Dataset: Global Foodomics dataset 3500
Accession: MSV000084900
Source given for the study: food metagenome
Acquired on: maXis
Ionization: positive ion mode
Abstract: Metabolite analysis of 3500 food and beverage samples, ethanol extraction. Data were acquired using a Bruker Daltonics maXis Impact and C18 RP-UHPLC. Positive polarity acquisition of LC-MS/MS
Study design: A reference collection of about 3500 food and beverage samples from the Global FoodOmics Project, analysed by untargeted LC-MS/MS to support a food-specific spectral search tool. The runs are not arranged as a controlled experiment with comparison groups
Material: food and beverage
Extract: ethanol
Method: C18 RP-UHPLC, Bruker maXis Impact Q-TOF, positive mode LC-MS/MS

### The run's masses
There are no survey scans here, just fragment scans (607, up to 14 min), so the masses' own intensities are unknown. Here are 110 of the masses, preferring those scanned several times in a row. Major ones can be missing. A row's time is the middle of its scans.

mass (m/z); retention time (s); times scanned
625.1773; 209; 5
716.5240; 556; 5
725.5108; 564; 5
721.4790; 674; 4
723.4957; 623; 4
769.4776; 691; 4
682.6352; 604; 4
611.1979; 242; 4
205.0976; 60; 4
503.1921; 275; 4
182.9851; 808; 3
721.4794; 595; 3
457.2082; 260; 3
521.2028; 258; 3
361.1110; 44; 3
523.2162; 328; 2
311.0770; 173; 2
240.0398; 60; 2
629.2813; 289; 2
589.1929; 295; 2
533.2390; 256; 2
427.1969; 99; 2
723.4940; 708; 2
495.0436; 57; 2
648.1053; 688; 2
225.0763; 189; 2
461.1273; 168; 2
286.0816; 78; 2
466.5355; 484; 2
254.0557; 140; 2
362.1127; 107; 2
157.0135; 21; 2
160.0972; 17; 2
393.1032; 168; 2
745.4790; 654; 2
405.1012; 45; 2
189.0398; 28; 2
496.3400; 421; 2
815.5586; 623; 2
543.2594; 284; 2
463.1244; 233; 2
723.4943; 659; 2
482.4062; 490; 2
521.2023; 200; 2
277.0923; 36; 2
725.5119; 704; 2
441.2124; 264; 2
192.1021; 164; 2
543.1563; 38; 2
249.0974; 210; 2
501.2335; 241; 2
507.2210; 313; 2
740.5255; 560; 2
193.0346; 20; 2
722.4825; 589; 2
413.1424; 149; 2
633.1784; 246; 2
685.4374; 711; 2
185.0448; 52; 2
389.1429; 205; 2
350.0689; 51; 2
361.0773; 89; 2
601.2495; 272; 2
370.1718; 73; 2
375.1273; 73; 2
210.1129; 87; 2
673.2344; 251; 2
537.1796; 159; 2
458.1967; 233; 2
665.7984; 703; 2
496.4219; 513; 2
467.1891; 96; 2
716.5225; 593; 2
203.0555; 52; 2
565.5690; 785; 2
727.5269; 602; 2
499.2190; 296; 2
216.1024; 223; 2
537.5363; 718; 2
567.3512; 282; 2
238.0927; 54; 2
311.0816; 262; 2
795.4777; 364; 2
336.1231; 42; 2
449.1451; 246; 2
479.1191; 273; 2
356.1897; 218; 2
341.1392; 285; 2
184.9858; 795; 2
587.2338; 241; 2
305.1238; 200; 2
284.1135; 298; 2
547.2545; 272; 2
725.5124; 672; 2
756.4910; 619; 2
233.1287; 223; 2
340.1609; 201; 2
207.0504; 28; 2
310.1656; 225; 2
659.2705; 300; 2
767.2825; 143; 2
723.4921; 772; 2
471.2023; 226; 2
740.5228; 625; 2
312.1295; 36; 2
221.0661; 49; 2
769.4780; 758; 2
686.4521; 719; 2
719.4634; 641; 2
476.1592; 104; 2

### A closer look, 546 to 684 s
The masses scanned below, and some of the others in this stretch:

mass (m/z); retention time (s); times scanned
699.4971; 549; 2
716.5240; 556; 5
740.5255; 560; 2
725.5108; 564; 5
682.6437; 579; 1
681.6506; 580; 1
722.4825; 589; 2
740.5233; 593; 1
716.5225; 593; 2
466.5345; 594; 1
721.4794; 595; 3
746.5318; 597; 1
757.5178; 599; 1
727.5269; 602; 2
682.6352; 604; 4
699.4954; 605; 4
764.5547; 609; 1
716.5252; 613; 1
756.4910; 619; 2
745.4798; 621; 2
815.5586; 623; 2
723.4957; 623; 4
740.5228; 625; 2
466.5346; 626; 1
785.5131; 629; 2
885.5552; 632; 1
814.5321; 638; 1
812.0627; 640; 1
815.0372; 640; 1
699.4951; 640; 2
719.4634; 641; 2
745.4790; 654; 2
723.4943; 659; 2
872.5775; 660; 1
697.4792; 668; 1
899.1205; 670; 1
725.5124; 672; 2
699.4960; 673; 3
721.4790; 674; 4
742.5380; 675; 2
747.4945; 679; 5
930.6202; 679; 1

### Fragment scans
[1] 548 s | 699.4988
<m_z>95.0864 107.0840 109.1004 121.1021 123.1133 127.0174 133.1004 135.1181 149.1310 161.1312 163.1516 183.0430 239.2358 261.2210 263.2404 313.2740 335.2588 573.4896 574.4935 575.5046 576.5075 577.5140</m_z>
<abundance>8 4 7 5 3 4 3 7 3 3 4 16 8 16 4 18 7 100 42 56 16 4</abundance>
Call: [M+H]+ of C39H71O8P; a weak lead is CCC=CCC=CCC=CCCCCCCCC(=O)OC(COC(=O)CCCCCCCCCCCCCCC)COP(=O)(O)OCC or something close to it. Class: Glycerophospholipids.
Fragment ions:
  575.5046 = C37H67O4+
  573.4896 = C37H65O4+
  335.2588 = C21H35O3+
  313.2740 = C19H37O3+
  261.2210 = C18H29O+
  121.1021 = C9H13+
  109.1004 = C8H13+
  95.0864 = C7H11+

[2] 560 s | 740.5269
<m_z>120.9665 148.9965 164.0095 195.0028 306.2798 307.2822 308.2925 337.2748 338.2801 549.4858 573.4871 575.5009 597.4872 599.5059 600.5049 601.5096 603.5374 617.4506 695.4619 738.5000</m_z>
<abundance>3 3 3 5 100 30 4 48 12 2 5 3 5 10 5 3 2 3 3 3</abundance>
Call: [M+H]+ of C41H74NO8P; a weak lead is LNAPE 18:2/N-18:2, CCCCCC=CCC=CCCCCCCCC(=O)NCCOP(=O)(O)OCC(O)COC(=O)CCCCCCCC=CCC=CCCCCC or something close to it. Class: Glycerophospholipids.
Fragment ions:
  599.5059 = C39H67O4+
  573.4871 = C37H65O4+
  337.2748 = C21H37O3+
  306.2798 = C20H36NO+

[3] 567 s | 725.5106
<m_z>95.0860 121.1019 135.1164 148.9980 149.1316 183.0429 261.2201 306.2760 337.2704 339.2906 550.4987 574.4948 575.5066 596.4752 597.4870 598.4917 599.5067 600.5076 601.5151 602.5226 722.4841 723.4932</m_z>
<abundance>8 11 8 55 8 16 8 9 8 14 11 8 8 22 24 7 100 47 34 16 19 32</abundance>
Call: Tentative composition C41H74O8P+.

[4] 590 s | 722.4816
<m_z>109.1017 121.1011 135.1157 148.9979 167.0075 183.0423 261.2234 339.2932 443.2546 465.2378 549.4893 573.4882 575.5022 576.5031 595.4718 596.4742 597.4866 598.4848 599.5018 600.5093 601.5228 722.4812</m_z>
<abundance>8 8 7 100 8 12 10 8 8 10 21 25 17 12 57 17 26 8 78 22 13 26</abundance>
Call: Ion C39H71NaO8P+, likely [M+Na]+ of C39H71O8P; structure open. Class: Glycerophospholipids. What was isolated is the M+1 isotope of that ion.

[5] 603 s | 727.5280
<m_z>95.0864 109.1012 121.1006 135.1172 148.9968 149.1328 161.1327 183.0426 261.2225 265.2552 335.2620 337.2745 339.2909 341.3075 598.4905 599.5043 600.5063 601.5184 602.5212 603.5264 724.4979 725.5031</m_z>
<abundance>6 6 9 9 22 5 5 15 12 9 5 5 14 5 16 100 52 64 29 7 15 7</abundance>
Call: [M+H]+ of C41H75O8P; a weak lead is CCCCCC=CCC=CCCCCCCCC(=O)OC(COC(=O)CCCCCCCC=CCCCCCCCC)COP(=O)(O)OCC or something close to it.
Fragment ions:
  601.5184 = C39H69O4+
  599.5043 = C39H67O4+
  339.2909 = C21H39O3+
  337.2745 = C21H37O3+
  261.2225 = C18H29O+
  183.0426 = C5H12O5P+
  161.1327 = C12H17+
  149.1328 = C11H17+
  135.1172 = C10H15+
  121.1006 = C9H13+
  109.1012 = C8H13+
  95.0864 = C7H11+

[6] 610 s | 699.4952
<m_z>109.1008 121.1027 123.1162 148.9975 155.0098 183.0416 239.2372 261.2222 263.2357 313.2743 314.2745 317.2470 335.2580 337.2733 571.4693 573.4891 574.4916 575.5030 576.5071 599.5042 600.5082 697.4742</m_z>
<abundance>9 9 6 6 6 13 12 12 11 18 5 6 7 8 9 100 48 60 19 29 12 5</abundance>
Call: [M+H]+ of C39H71O8P; a weak lead is CCC=CCC=CCC=CCCCCCCCC(=O)OC(COC(=O)CCCCCCCCCCCCCCC)COP(=O)(O)OCC or something close to it. Class: Glycerophospholipids.
Fragment ions:
  599.5042 = C39H67O4+
  575.5030 = C37H67O4+
  573.4891 = C37H65O4+
  337.2733 = C21H37O3+
  335.2580 = C21H35O3+
  317.2470 = C21H33O2+
  313.2743 = C19H37O3+
  261.2222 = C18H29O+
  239.2372 = C16H31O+
  183.0416 = C5H12O5P+
  155.0098 = C3H8O5P+
  123.1162 = C9H15+
  109.1008 = C8H13+

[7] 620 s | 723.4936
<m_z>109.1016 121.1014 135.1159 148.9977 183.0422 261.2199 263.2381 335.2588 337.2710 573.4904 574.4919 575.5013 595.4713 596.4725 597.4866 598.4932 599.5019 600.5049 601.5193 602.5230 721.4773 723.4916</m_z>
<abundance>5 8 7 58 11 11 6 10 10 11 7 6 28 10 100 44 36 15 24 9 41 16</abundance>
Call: Tentative composition C39H73NaO8P+. This ion alone may not settle the call.
Fragment ions:
  723.4916 = C39H73NaO8P+ precursor
  601.5193 = C37H70NaO4+
  599.5019 = C37H68NaO4+
  598.4932 = C37H67NaO4+•
  573.4904 = C37H65O4+
  337.2710 = C19H38NaO3+
  335.2588 = C21H35O3+
  263.2381 = C18H31O+
  261.2199 = C16H30NaO+
  148.9977 = C2H7NaO4P+
  135.1159 = C10H15+
  121.1014 = C9H13+
  109.1016 = C8H13+

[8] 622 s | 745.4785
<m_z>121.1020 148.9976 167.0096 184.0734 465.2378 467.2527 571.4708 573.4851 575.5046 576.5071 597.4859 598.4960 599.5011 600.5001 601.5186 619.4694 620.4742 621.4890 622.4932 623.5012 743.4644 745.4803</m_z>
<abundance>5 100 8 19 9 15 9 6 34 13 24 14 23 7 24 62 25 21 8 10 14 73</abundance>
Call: Ion C41H71NaO8P+, likely [M+Na]+ of C41H71O8P; structure open. Class: Glycerophospholipids. A better scan would help confirm this.
Fragment ions:
  745.4803 = C41H71NaO8P+ precursor
  623.5012 = C39H68NaO4+
  599.5011 = C37H68NaO4+
  575.5046 = C37H67O4+
  573.4851 = C35H66NaO4+
  467.2527 = C23H41NaO6P+
  465.2378 = C23H39NaO6P+
  148.9976 = C2H7NaO4P+
  121.1020 = C9H13+

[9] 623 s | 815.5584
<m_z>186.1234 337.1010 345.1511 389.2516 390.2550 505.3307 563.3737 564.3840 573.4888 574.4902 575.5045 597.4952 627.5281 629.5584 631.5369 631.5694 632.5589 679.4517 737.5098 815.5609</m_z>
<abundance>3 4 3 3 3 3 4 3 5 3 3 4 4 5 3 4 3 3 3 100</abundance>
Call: Tentative composition C48H80O8P+. This ion alone may not settle the call.

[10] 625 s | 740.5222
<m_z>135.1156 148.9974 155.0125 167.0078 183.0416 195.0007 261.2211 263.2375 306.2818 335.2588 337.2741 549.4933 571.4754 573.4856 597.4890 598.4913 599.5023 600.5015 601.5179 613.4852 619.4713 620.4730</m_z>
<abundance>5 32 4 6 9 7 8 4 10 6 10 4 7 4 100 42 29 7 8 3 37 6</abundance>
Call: Tentative composition C41H75NO8P+. Class: Glycerophospholipids.
Fragment ions:
  619.4713 = C34H68O7P+
  601.5179 = C39H69O4+
  600.5015 = C38H66NO4+
  599.5023 = C39H67O4+
  597.4890 = C39H65O4+
  337.2741 = C21H37O3+
  335.2588 = C21H35O3+
  263.2375 = C18H31O+
  261.2211 = C18H29O+
  183.0416 = C5H12O5P+

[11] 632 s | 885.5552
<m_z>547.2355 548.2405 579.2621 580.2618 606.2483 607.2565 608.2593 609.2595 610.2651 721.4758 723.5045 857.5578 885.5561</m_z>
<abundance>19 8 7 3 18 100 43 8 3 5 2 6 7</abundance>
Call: Ion C55H73N4O6+, likely [M+H]+ of C55H72N4O6; structure open. Class: Tetrapyrroles and derivatives.
Fragment ions:
  885.5561 = C55H73N4O6+ precursor
  857.5578 = C54H73N4O5+
  721.4758 = C50H61N2O2+
  607.2565 = C35H35N4O6+
  606.2483 = C35H34N4O6+•
  547.2355 = C33H31N4O4+

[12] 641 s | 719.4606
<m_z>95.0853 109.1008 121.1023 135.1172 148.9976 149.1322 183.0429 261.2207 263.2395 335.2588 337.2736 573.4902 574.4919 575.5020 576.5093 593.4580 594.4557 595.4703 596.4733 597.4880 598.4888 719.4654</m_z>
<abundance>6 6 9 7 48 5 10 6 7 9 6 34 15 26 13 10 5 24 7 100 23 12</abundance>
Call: Tentative composition C39H69NaO8P+.
Fragment ions:
  719.4654 = C39H69NaO8P+ precursor
  597.4880 = C37H66NaO4+
  595.4703 = C37H64NaO4+
  573.4902 = C37H65O4+
  337.2736 = C21H37O3+
  335.2588 = C21H35O3+
  261.2207 = C18H29O+
  149.1322 = C11H17+
  148.9976 = C2H7NaO4P+
  135.1172 = C10H15+
  109.1008 = C8H13+
  95.0853 = C7H11+

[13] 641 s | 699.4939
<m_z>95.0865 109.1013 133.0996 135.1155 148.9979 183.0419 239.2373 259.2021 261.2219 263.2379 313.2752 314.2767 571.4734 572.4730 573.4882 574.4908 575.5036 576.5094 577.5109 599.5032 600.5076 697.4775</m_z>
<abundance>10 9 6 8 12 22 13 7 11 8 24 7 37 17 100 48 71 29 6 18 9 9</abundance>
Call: [M+H]+ of C39H71O8P; a weak lead is CCC=CCC=CCC=CCCCCCCCC(=O)OC(COC(=O)CCCCCCCCCCCCCCC)COP(=O)(O)OCC or something close to it. Class: Glycerophospholipids.
Fragment ions:
  599.5032 = C39H67O4+
  575.5036 = C37H67O4+
  573.4882 = C37H65O4+
  571.4734 = C37H63O4+
  313.2752 = C19H37O3+
  263.2379 = C18H31O+
  261.2219 = C18H29O+
  239.2373 = C16H31O+
  183.0419 = C5H12O5P+
  109.1013 = C8H13+
  95.0865 = C7H11+

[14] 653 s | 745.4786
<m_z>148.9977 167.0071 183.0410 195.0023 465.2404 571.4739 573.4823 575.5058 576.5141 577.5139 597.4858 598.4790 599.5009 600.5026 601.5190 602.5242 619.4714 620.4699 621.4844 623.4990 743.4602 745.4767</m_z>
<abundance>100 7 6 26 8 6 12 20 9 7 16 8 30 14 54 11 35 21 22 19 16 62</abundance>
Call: Ion C41H71NaO8P+, likely [M+Na]+ of C41H71O8P; structure open. Class: Glycerophospholipids. A better scan would help confirm this.
Fragment ions:
  745.4767 = C41H71NaO8P+ precursor
  623.4990 = C39H68NaO4+
  621.4844 = C39H66NaO4+
  599.5009 = C37H68NaO4+
  575.5058 = C37H67O4+
  571.4739 = C37H63O4+
  465.2404 = C25H38O6P+
  195.0023 = C3H9NaO6P+
  167.0071 = C2H9NaO5P+
  148.9977 = C2H7NaO4P+

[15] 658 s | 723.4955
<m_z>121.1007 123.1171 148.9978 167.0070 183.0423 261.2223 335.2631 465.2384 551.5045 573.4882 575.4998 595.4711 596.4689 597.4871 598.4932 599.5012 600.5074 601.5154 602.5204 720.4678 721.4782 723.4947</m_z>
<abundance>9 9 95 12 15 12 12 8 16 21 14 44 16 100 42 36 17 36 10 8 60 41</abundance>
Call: Appears at about the same time as scan 14, and the two masses fit one molecule, C41H71O8P, as [M+Na]+ there and [M+H]+ here. From this scan alone: [M+Na]+ of C39H73O8P; a weak lead is CCCCCC=CCC=CCCCCCCCC(=O)OCC(COP(=O)(O)OCC)OC(=O)CCCCCCCCCCCCCCC or something close to it. Class: Glycerophospholipids. This ion alone may not settle the call.
Fragment ions:
  723.4947 = C39H73NaO8P+ precursor
  601.5154 = C37H70NaO4+
  599.5012 = C37H68NaO4+
  575.4998 = C35H68NaO4+
  551.5045 = C35H67O4+
  465.2384 = C23H39NaO6P+
  261.2223 = C18H29O+
  148.9978 = C2H7NaO4P+
  123.1171 = C9H15+
  121.1007 = C9H13+

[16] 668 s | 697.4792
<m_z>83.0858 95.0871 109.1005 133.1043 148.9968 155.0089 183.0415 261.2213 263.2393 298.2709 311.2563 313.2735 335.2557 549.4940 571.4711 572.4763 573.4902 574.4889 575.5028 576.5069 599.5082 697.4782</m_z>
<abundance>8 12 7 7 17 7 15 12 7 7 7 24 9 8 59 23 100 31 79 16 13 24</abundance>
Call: Composition C37H71NaO8P+; not identified further. Class: Glycerophospholipids. A better scan would help confirm this.
Fragment ions:
  697.4782 = C37H71NaO8P+ precursor
  575.5028 = C35H68NaO4+
  571.4711 = C35H64NaO4+
  335.2557 = C19H36NaO3+
  313.2735 = C19H37O3+
  311.2563 = C17H36NaO3+
  261.2213 = C18H29O+
  148.9968 = C2H7NaO4P+
  109.1005 = C8H13+
  83.0858 = C6H11+

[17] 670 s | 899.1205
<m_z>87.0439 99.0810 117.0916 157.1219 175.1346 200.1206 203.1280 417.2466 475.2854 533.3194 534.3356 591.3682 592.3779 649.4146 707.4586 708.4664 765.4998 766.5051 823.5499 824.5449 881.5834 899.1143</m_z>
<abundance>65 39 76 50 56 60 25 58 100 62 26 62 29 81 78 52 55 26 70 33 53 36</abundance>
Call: By mass alone: 117.0916 C6H13O2+, 99.0810 C6H11O+, 87.0439 C4H7O2+. Formula: undetermined. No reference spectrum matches.

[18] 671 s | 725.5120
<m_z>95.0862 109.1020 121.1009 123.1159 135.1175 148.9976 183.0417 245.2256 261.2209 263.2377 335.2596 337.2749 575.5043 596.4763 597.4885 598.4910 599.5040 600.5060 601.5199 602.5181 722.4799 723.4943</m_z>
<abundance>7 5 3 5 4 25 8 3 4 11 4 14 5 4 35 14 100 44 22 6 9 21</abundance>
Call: Ion C41H74O8P+, likely [M+H]+ of C41H73O8P; structure open. Class: Glycerophospholipids.
Fragment ions:
  601.5199 = C39H69O4+
  599.5040 = C39H67O4+
  575.5043 = C37H67O4+
  337.2749 = C21H37O3+
  263.2377 = C18H31O+
  261.2209 = C18H29O+
  183.0417 = C5H12O5P+
  109.1020 = C8H13+
  95.0862 = C7H11+

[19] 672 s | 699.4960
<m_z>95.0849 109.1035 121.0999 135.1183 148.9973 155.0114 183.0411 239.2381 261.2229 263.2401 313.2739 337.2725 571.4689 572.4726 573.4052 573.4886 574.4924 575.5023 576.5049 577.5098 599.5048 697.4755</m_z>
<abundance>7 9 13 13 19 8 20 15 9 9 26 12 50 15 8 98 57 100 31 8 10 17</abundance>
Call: Tentative composition C39H72O8P+. This ion alone may not settle the call.
Fragment ions:
  599.5048 = C39H67O4+
  575.5023 = C37H67O4+
  573.4886 = C37H65O4+
  337.2725 = C21H37O3+
  313.2739 = C19H37O3+
  239.2381 = C16H31O+
  183.0411 = C5H12O5P+
  155.0114 = C3H8O5P+
  95.0849 = C7H11+

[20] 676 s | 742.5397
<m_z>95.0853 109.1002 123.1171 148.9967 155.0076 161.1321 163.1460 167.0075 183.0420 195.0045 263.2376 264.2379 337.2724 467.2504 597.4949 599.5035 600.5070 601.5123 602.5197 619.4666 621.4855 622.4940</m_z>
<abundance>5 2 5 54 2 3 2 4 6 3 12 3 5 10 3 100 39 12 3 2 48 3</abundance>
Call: Comes out with scan 18, and together they fit one molecule, C41H73O8P, as [M+H]+ there and [M+NH4]+ here. [M+NH4]+ of C41H73O8P; a weak lead is CCCCCC=CCC=CCCCCCCCC(=O)OCC(COP(=O)(O)OCC)OC(=O)CCCCCCCC=CCC=CCCCCC or something close to it.
Fragment ions:
  621.4855 = C34H70O7P+
  599.5035 = C39H67O4+
  263.2376 = C18H31O+
  183.0420 = C5H12O5P+
  123.1171 = C9H15+
  95.0853 = C7H11+

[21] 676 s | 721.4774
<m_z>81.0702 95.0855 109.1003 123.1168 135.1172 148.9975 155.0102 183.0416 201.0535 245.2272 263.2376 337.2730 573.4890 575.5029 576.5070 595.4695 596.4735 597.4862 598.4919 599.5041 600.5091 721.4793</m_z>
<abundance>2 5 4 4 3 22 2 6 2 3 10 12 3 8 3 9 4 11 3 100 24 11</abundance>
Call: Ion C39H71NaO8P+, likely [M+Na]+ of C39H71O8P; structure open. Class: Glycerophospholipids.
Fragment ions:
  721.4793 = C39H71NaO8P+ precursor
  599.5041 = C37H68NaO4+
  597.4862 = C37H66NaO4+
  263.2376 = C18H31O+
  148.9975 = C2H7NaO4P+
  123.1168 = C9H15+
  95.0855 = C7H11+

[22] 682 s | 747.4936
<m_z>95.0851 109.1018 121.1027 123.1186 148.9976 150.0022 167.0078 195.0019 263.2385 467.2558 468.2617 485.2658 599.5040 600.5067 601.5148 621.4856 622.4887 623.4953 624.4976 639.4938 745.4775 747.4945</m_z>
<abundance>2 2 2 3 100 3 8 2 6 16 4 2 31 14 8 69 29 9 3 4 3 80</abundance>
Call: [M+Na]+ of C41H73O8P; a weak lead is CCCCCC=CCC=CCCCCCCCC(=O)OCC(COP(=O)(O)OCC)OC(=O)CCCCCCCC=CCC=CCCCCC or something close to it. Class: Glycerophospholipids.
Fragment ions:
  747.4945 = C41H73NaO8P+ precursor
  601.5148 = C37H70NaO4+
  167.0078 = C2H9NaO5P+
  148.9976 = C2H7NaO4P+

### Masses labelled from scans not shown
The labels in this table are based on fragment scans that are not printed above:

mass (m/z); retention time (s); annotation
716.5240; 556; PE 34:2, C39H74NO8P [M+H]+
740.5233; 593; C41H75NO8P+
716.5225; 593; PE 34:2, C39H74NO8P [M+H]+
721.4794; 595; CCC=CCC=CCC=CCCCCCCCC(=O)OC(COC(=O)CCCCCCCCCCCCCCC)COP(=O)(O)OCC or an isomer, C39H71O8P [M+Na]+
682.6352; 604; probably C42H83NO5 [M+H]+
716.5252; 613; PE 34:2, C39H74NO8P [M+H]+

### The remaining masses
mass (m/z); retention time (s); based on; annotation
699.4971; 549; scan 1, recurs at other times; tentatively CCC=CCC=CCC=CCCCCCCCC(=O)OC(COC(=O)CCCCCCCCCCCCCCC)COP(=O)(O)OCC or an isomer, C39H71O8P [M+H]+ (perhaps background, or a peak's tail)
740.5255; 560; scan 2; tentatively LNAPE 18:2/N-18:2 or an isomer, C41H74NO8P [M+H]+
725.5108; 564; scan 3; tentatively C41H74O8P+
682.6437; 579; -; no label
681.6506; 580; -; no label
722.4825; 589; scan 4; perhaps an isotope peak of C39H71NaO8P+
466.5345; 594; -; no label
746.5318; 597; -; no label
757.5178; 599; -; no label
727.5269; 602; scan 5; tentatively CCCCCC=CCC=CCCCCCCCC(=O)OC(COC(=O)CCCCCCCC=CCCCCCCCC)COP(=O)(O)OCC or an isomer, C41H75O8P [M+H]+
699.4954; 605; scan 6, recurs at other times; tentatively CCC=CCC=CCC=CCCCCCCCC(=O)OC(COC(=O)CCCCCCCCCCCCCCC)COP(=O)(O)OCC or an isomer, C39H71O8P [M+H]+ (perhaps background, or a peak's tail)
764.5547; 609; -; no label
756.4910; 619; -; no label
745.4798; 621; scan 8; probably C41H71O8P [M+Na]+
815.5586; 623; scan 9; tentatively C48H80O8P+
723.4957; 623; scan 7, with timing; tentatively C39H73NaO8P+, though it may just be [M+H]+ of the molecule that gives 745.4798 (C41H71O8P)
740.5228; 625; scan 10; tentatively C41H75NO8P+
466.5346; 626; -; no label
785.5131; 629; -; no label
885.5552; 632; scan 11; probably C55H72N4O6 [M+H]+
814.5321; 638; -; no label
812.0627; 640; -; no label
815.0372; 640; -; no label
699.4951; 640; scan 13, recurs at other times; tentatively CCC=CCC=CCC=CCCCCCCCC(=O)OC(COC(=O)CCCCCCCCCCCCCCC)COP(=O)(O)OCC or an isomer, C39H71O8P [M+H]+ (perhaps background, or a peak's tail)
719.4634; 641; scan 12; tentatively C39H69NaO8P+
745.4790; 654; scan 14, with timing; probably C41H71O8P [M+Na]+, though it may just be [M+2Na-H]+ of the molecule that gives 723.4943 (C39H73O8P)
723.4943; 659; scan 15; tentatively CCCCCC=CCC=CCCCCCCCC(=O)OCC(COP(=O)(O)OCC)OC(=O)CCCCCCCCCCCCCCC or an isomer, C39H73O8P [M+Na]+
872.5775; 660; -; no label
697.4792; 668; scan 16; probably C37H71NaO8P+
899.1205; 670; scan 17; no label
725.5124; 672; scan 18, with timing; probably [M+H]+ of the molecule that gives 742.5380 (C41H73O8P)
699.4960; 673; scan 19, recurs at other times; tentatively C39H72O8P+ (perhaps background, or a peak's tail)
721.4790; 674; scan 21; probably C39H71O8P [M+Na]+
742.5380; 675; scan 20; tentatively CCCCCC=CCC=CCCCCCCCC(=O)OCC(COP(=O)(O)OCC)OC(=O)CCCCCCCC=CCC=CCCCCC or an isomer, C41H73O8P [M+NH4]+
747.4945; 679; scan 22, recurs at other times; tentatively CCCCCC=CCC=CCCCCCCCC(=O)OCC(COP(=O)(O)OCC)OC(=O)CCCCCCCC=CCC=CCCCCC or an isomer, C41H73O8P [M+Na]+ (perhaps background, or a peak's tail)
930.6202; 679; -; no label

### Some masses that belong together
- At 675 s, 2 masses probably come from one molecule, tentatively CCCCCC=CCC=CCCCCCCCC(=O)OCC(COP(=O)(O)OCC)OC(=O)CCCCCCCC=CCC=CCCCCC or an isomer (C41H73O8P): 742.5380 [M+NH4]+ and 725.5124 [M+H]+.